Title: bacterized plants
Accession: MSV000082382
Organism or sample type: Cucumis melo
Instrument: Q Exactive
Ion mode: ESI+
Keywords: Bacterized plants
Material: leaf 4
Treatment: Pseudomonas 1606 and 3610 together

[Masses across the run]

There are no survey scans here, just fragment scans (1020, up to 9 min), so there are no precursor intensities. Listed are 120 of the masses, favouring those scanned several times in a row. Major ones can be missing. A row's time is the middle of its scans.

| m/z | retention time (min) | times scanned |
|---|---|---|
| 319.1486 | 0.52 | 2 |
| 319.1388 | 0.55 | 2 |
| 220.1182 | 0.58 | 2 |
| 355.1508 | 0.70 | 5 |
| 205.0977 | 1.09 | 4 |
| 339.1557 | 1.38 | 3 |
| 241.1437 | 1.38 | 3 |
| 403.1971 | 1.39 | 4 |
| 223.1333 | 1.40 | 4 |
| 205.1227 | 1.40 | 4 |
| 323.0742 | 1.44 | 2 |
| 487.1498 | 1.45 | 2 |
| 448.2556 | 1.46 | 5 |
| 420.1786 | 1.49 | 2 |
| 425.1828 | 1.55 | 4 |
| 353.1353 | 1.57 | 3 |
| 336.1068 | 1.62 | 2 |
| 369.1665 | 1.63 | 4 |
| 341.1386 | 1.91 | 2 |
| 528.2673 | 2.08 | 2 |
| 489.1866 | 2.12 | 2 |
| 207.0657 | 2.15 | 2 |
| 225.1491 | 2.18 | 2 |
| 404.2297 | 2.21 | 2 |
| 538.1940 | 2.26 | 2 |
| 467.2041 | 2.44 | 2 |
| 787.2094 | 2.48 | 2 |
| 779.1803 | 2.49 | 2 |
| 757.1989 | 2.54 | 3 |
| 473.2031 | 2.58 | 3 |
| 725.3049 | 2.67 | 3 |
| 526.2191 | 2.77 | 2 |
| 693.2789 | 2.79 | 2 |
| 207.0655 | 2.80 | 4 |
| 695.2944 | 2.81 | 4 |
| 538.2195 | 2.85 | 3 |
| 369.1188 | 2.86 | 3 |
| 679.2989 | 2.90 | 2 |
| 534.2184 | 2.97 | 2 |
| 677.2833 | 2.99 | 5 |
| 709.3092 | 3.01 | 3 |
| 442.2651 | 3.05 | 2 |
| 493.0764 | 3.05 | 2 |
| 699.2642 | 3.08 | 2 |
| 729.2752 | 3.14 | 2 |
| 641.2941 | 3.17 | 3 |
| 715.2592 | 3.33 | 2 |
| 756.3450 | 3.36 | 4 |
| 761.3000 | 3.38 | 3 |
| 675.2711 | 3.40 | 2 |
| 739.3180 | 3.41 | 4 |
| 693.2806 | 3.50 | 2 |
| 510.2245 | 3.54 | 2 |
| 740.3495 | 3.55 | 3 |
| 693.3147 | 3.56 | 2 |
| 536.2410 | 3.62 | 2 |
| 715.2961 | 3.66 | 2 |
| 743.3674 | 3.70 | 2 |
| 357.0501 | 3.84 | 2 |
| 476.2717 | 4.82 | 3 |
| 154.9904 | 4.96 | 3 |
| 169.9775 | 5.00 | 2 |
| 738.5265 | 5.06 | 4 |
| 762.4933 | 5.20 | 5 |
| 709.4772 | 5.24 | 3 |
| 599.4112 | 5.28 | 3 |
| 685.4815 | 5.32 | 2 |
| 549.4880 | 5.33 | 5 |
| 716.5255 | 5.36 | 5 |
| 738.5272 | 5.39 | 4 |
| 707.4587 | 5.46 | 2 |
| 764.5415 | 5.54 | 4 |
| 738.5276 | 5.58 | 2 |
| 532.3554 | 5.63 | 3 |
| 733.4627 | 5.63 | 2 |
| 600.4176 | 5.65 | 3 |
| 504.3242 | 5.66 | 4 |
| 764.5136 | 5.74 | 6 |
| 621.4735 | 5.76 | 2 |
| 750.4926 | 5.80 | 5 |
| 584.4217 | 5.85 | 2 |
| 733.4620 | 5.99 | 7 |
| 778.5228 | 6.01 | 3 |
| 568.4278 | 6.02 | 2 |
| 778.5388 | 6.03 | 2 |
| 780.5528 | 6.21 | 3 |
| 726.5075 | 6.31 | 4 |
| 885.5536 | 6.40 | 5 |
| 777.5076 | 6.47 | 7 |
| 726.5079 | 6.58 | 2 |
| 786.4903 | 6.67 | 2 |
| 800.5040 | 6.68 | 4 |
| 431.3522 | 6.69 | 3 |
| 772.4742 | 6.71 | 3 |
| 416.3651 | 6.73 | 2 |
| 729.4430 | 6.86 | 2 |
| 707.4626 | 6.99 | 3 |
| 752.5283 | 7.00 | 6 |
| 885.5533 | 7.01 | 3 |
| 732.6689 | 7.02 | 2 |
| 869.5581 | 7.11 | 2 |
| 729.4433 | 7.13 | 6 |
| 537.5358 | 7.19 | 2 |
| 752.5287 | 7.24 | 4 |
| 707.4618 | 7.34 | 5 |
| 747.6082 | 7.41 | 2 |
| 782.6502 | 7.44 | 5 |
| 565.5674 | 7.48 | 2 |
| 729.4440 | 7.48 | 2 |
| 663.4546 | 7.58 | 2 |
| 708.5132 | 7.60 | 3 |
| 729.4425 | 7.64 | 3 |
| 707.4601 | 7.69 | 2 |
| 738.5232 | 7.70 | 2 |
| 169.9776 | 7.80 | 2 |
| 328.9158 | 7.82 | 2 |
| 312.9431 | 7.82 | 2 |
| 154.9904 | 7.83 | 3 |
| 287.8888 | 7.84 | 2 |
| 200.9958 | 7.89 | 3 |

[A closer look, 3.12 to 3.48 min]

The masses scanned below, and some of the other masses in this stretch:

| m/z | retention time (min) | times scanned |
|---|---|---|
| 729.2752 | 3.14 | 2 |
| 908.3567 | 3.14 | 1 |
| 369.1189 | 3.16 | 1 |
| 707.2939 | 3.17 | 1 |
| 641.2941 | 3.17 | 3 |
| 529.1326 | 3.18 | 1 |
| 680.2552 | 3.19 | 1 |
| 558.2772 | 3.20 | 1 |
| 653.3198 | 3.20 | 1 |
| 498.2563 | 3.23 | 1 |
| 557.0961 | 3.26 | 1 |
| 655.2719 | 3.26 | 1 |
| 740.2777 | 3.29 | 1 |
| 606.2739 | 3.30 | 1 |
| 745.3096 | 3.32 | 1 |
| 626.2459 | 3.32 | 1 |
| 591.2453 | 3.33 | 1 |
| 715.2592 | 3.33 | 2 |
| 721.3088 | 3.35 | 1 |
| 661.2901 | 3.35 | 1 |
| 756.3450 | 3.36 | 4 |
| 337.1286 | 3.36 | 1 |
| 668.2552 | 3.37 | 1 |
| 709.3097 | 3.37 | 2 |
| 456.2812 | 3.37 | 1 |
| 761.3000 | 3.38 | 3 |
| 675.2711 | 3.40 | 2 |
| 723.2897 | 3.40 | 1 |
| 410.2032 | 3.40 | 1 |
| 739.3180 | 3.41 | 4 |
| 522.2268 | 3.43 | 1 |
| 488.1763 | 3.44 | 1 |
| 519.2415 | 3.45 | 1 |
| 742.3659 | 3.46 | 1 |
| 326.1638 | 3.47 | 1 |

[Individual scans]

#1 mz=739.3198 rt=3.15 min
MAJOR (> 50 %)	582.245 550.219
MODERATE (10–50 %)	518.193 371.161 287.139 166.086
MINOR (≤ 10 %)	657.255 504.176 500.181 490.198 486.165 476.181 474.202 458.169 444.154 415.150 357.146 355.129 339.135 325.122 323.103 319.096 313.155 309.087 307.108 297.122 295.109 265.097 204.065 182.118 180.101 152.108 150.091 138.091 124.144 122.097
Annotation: Candidate ion formulas, none certain: C37H47N4O12+, score 0.09.

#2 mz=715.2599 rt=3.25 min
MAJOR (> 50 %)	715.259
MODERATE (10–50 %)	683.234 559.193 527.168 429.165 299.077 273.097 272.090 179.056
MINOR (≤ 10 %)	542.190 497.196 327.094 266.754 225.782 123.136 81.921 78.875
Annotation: Best ion formula, uncertain: C35H40N4NaO11+. Confidence 0.50.
Peak assignments:
  272.090: C13H15NNaO4+
  542.190: C28H29N3NaO7+
  683.234: C34H36N4NaO10+
  715.259: C35H40N4NaO11+ precursor

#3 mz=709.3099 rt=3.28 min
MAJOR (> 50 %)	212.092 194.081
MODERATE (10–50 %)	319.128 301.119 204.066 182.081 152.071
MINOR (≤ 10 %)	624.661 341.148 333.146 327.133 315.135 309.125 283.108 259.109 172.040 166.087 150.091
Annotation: Fragments with one fitting formula: 166.087 C9H12NO2+, 152.071 C8H10NO2+. Candidate ion formulas, none certain: C39H46N2NaO9+, score 0.18.

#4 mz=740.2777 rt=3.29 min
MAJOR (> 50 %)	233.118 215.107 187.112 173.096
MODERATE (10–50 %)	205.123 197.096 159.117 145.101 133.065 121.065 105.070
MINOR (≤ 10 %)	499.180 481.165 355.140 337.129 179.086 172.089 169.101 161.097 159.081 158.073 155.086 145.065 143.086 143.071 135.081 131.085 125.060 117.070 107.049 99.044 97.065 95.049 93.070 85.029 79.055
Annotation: Candidate ion formulas, none certain: C34H46NO17+, score 0.81. If right, neutral C34H42O17, [M+NH4]+. Under C34H46NO17+: fragments: 355.140 C17H23O8+, 337.129 C17H21O7+, 233.118 C14H17O3+, 215.107 C14H15O2+, 205.123 C13H17O2+, 197.096 C14H13O+, 187.112 C13H15O+, 179.086 C14H11+, 173.096 C12H13O+, 169.101 C13H13+, 161.097 C11H13O+, 159.117 C12H15+, 159.081 C11H11O+, 145.101 C11H13+, 145.065 C10H9O+, 143.071 C7H11O3+, 133.065 C9H9O+, 125.060 C7H9O2+, 121.065 C8H9O+, 105.070 C8H9+, 97.065 C6H9O+, 93.070 C7H9+.

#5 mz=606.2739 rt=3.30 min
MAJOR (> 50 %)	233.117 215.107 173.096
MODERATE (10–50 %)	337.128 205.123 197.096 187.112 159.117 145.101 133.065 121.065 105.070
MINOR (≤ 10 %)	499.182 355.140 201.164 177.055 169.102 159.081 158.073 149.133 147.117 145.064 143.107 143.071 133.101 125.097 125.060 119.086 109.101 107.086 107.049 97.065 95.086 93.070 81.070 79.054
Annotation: Candidate ion formulas, none certain: C31H44NO9S+, score 0.59. Under C31H44NO9S+: assigned ions: 355.140 C17H23O8+, 337.128 C17H21O7+, 233.117 C14H17O3+, 215.107 C14H15O2+, 205.123 C13H17O2+, 201.164 C15H21+, 197.096 C14H13O+, 187.112 C13H15O+, 173.096 C12H13O+, 159.117 C12H15+, 159.081 C11H11O+, 145.101 C11H13+, 143.107 C8H15O2+, 143.071 C7H11O3+, 133.065 C9H9O+, 125.060 C7H9O2+, 121.065 C8H9O+, 107.086 C8H11+, 105.070 C8H9+, 93.070 C7H9+.

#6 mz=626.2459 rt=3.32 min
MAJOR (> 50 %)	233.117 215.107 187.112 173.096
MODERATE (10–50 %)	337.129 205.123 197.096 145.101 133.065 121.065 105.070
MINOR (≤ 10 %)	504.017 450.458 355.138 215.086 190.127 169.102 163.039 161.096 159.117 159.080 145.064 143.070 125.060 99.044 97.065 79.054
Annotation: Best ion formula, uncertain: C29H40NO14+. Confidence 0.69.
Peak assignments:
  97.065: C6H9O+
  105.070: C8H9+
  121.065: C8H9O+
  125.060: C7H9O2+
  133.065: C9H9O+
  143.070: C7H11O3+
  145.101: C11H13+
  159.080: C11H11O+
  159.117: C12H15+
  169.102: C13H13+
  173.096: C12H13O+
  187.112: C13H15O+
  197.096: C14H13O+
  205.123: C13H17O2+
  215.086: C17H11+
  215.107: C14H15O2+
  233.117: C14H17O3+
  337.129: C17H21O7+

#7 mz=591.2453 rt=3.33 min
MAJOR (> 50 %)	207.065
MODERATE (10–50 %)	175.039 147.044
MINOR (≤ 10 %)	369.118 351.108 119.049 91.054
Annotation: The ion is C30H39O12+. Confidence 1.00.
Peak assignments:
  119.049: C8H7O+
  147.044: C9H7O2+
  175.039: C10H7O3+
  207.065: C11H11O4+
  351.108: C17H19O8+

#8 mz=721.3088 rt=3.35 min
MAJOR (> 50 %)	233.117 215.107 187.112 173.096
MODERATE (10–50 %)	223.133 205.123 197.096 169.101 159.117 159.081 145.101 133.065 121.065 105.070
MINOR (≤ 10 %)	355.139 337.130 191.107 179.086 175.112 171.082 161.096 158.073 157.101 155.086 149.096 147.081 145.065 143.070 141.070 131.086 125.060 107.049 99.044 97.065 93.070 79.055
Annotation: Candidate ion formulas, none certain: C36H49O15+, score 0.66. If right, neutral C36H48O15, [M+H]+. Under C36H49O15+: fragments: 233.117 C14H17O3+, 223.133 C13H19O3+, 215.107 C14H15O2+, 205.123 C13H17O2+, 197.096 C14H13O+, 191.107 C12H15O2+, 187.112 C13H15O+, 179.086 C14H11+, 175.112 C12H15O+, 173.096 C12H13O+, 169.101 C13H13+, 159.117 C12H15+, 159.081 C11H11O+, 155.086 C12H11+, 149.096 C10H13O+, 145.101 C11H13+, 145.065 C10H9O+, 143.070 C7H11O3+, 133.065 C9H9O+, 131.086 C10H11+, 125.060 C7H9O2+, 121.065 C8H9O+, 107.049 C7H7O+, 105.070 C8H9+, 99.044 C5H7O2+, 97.065 C6H9O+, 93.070 C7H9+, 79.055 C6H7+.

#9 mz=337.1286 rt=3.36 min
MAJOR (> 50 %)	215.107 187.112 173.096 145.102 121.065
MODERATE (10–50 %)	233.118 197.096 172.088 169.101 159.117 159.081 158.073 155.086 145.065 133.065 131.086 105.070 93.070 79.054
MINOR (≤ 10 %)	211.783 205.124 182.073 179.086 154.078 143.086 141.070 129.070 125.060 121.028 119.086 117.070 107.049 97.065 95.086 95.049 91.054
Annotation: The ion is C17H21O7+. Confidence 1.00.
Peak assignments:
  79.054: C6H7+
  93.070: C7H9+
  95.049: C6H7O+
  95.086: C7H11+
  97.065: C6H9O+
  105.070: C8H9+
  107.049: C7H7O+
  117.070: C9H9+
  121.065: C8H9O+
  125.060: C7H9O2+
  131.086: C10H11+
  133.065: C9H9O+
  141.070: C11H9+
  143.086: C11H11+
  145.065: C10H9O+
  145.102: C11H13+
  155.086: C12H11+
  158.073: C11H10O+•
  159.081: C11H11O+
  159.117: C12H15+
  169.101: C13H13+
  172.088: C12H12O+•
  173.096: C12H13O+
  179.086: C14H11+
  187.112: C13H15O+
  197.096: C14H13O+
  215.107: C14H15O2+
  233.118: C14H17O3+

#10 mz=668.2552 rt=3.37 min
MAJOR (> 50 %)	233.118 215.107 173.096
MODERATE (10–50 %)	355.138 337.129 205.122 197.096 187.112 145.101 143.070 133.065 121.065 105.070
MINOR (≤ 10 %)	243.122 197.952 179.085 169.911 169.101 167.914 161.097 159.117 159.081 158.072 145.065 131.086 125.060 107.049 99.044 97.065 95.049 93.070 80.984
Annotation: Likely formula C31H38O15 ([M+NH4]+, ion C31H42NO15+). Confidence 0.72.
Peak assignments:
  105.070: C8H9+
  121.065: C8H9O+
  125.060: C7H9O2+
  133.065: C9H9O+
  143.070: C7H11O3+
  145.101: C11H13+
  159.117: C12H15+
  169.101: C13H13+
  173.096: C12H13O+
  187.112: C13H15O+
  197.096: C14H13O+
  205.122: C13H17O2+
  215.107: C14H15O2+
  233.118: C14H17O3+
  337.129: C17H21O7+
  355.138: C17H23O8+

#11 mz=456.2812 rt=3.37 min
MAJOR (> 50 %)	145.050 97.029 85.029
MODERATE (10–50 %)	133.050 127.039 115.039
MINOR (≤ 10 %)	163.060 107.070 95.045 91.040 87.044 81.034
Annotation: [M+NH4]+ of C20H38O10; a weak lead is CCCCCCCCOC1OC(COC2OC(C)C(O)C(O)C2O)C(O)C(O)C1O or something close to it. Confidence 0.52.
Peak assignments:
  81.034: C5H5O+
  85.029: C4H5O2+
  87.044: C4H7O2+
  97.029: C5H5O2+
  115.039: C5H7O3+
  127.039: C6H7O3+
  133.050: C5H9O4+
  145.050: C6H9O4+
  163.060: C6H11O5+

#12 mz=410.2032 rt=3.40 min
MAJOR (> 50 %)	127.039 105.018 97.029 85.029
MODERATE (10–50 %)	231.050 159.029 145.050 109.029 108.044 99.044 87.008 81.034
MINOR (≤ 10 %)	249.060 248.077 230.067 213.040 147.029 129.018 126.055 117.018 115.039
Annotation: Likely formula C17H28O10 ([M+NH4]+, ion C17H32NO10+). Confidence 0.91.
Peak assignments:
  81.034: C5H5O+
  85.029: C4H5O2+
  87.008: C3H3O3+
  97.029: C5H5O2+
  99.044: C5H7O2+
  105.018: C3H5O4+
  109.029: C6H5O2+
  127.039: C6H7O3+
  129.018: C5H5O4+
  145.050: C6H9O4+
  147.029: C5H7O5+
  159.029: C6H7O5+
  213.040: C9H9O6+
  248.077: C9H14NO7+
Ranked candidates for C17H28O10 [M+NH4]+:
  19% CCCCCCCC(=O)OC1OC(COC(=O)CC(=O)O)C(O)C(O)C1O (in silico)
  81% something else

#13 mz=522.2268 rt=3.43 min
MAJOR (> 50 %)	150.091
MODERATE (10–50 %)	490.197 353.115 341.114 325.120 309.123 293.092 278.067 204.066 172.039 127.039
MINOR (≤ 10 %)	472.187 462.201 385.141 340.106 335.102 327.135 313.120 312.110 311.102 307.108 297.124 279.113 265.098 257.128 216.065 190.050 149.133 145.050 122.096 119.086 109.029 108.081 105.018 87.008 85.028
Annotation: Likely formula C28H31N3O7 ([M+H]+, ion C28H32N3O7+). Confidence 0.96.
Peak assignments:
  85.028: C4H5O2+
  105.018: C3H5O4+
  108.081: C7H10N+
  122.096: C8H12N+
  127.039: C6H7O3+
  150.091: C9H12NO+
  172.039: C10H6NO2+
  190.050: C10H8NO3+
  204.066: C11H10NO3+
  278.067: C13H12NO6+
  293.092: C17H13N2O3+
  309.123: C18H17N2O3+
  325.120: C18H17N2O4+
  335.102: C19H15N2O4+
  341.114: C18H17N2O5+
  353.115: C19H17N2O5+
  462.201: C26H28N3O5+
  472.187: C27H26N3O5+
  490.197: C27H28N3O6+

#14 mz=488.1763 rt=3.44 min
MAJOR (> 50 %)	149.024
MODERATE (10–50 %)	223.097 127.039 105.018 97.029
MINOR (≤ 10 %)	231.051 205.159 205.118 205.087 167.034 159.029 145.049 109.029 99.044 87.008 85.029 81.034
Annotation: Likely formula C21H26O12 ([M+NH4]+, ion C21H30NO12+). Confidence 0.98. Likely class: Carboxylic acids and derivatives.
Peak assignments:
  85.029: C4H5O2+
  87.008: C3H3O3+
  97.029: C5H5O2+
  105.018: C3H5O4+
  109.029: C6H5O2+
  127.039: C6H7O3+
  145.049: C6H9O4+
  149.024: C8H5O3+
  223.097: C12H15O4+
Ranked candidates for C21H26O12 [M+NH4]+:
  17% CCCCOC(=O)c1ccccc1C(=O)OC1OC(COC(=O)CC(=O)O)C(O)C(O)C1O (in silico)
  83% something else

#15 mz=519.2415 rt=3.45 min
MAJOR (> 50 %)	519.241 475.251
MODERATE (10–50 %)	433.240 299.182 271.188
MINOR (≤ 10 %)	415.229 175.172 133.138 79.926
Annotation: Likely formula C22H40O12 ([M+Na]+, ion C22H40NaO12+). Confidence 0.97.
Peak assignments:
  271.188: C13H28NaO4+
  299.182: C14H28NaO5+
  415.229: C19H36NaO8+
  433.240: C19H38NaO9+
  475.251: C21H40NaO10+
  519.241: C22H40NaO12+ precursor

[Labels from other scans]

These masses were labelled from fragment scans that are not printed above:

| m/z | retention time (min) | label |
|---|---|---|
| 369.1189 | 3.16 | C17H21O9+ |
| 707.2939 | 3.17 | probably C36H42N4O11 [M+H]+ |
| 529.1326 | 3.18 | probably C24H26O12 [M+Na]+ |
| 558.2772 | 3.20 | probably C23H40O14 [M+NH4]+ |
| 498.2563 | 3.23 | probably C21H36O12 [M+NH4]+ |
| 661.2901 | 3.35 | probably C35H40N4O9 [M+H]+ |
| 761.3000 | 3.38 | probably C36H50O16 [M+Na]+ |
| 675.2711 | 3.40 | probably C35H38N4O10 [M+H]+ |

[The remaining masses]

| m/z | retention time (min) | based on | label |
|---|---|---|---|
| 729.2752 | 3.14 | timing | probably [M+Na]+ of the molecule that gives 707.2939 (C36H42N4O11) |
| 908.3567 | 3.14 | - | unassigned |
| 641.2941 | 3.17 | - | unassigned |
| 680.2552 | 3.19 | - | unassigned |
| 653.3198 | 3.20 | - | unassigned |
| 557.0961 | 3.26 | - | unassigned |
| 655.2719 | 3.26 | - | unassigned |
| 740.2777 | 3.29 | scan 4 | unassigned |
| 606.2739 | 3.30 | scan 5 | unassigned |
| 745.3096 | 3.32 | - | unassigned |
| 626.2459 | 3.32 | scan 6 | tentatively C29H40NO14+ |
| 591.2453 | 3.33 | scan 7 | C30H39O12+ |
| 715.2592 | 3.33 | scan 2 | tentatively C35H40N4NaO11+ |
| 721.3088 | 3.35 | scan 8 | unassigned |
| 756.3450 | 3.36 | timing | probably [M+NH4]+ of the molecule that gives 761.3000 (C36H50O16) |
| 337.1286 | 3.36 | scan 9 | C17H21O7+ |
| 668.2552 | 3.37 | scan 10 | probably C31H38O15 [M+NH4]+ |
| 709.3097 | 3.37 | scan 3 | unassigned |
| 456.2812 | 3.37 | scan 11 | tentatively CCCCCCCCOC1OC(COC2OC(C)C(O)C(O)C2O)C(O)C(O)C1O or an isomer, C20H38O10 [M+NH4]+ |
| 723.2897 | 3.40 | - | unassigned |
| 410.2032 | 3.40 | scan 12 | probably C17H28O10 [M+NH4]+ |
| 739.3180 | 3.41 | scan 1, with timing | probably [M+H]+ of the molecule that gives 761.3000 (C36H50O16) |
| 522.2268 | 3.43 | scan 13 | probably C28H31N3O7 [M+H]+ |
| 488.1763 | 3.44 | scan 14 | probably C21H26O12 [M+NH4]+ |
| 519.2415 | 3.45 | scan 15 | probably C22H40O12 [M+Na]+ |
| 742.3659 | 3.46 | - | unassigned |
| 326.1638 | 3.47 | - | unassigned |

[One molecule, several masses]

- At 3.17 min, 2 masses probably come from one molecule, C36H42N4O11: 707.2939 [M+H]+ and 729.2752 [M+Na]+.
- At 3.38 min, 3 masses probably come from one molecule, C36H50O16: 761.3000 [M+Na]+, 739.3180 [M+H]+ and 756.3450 [M+NH4]+.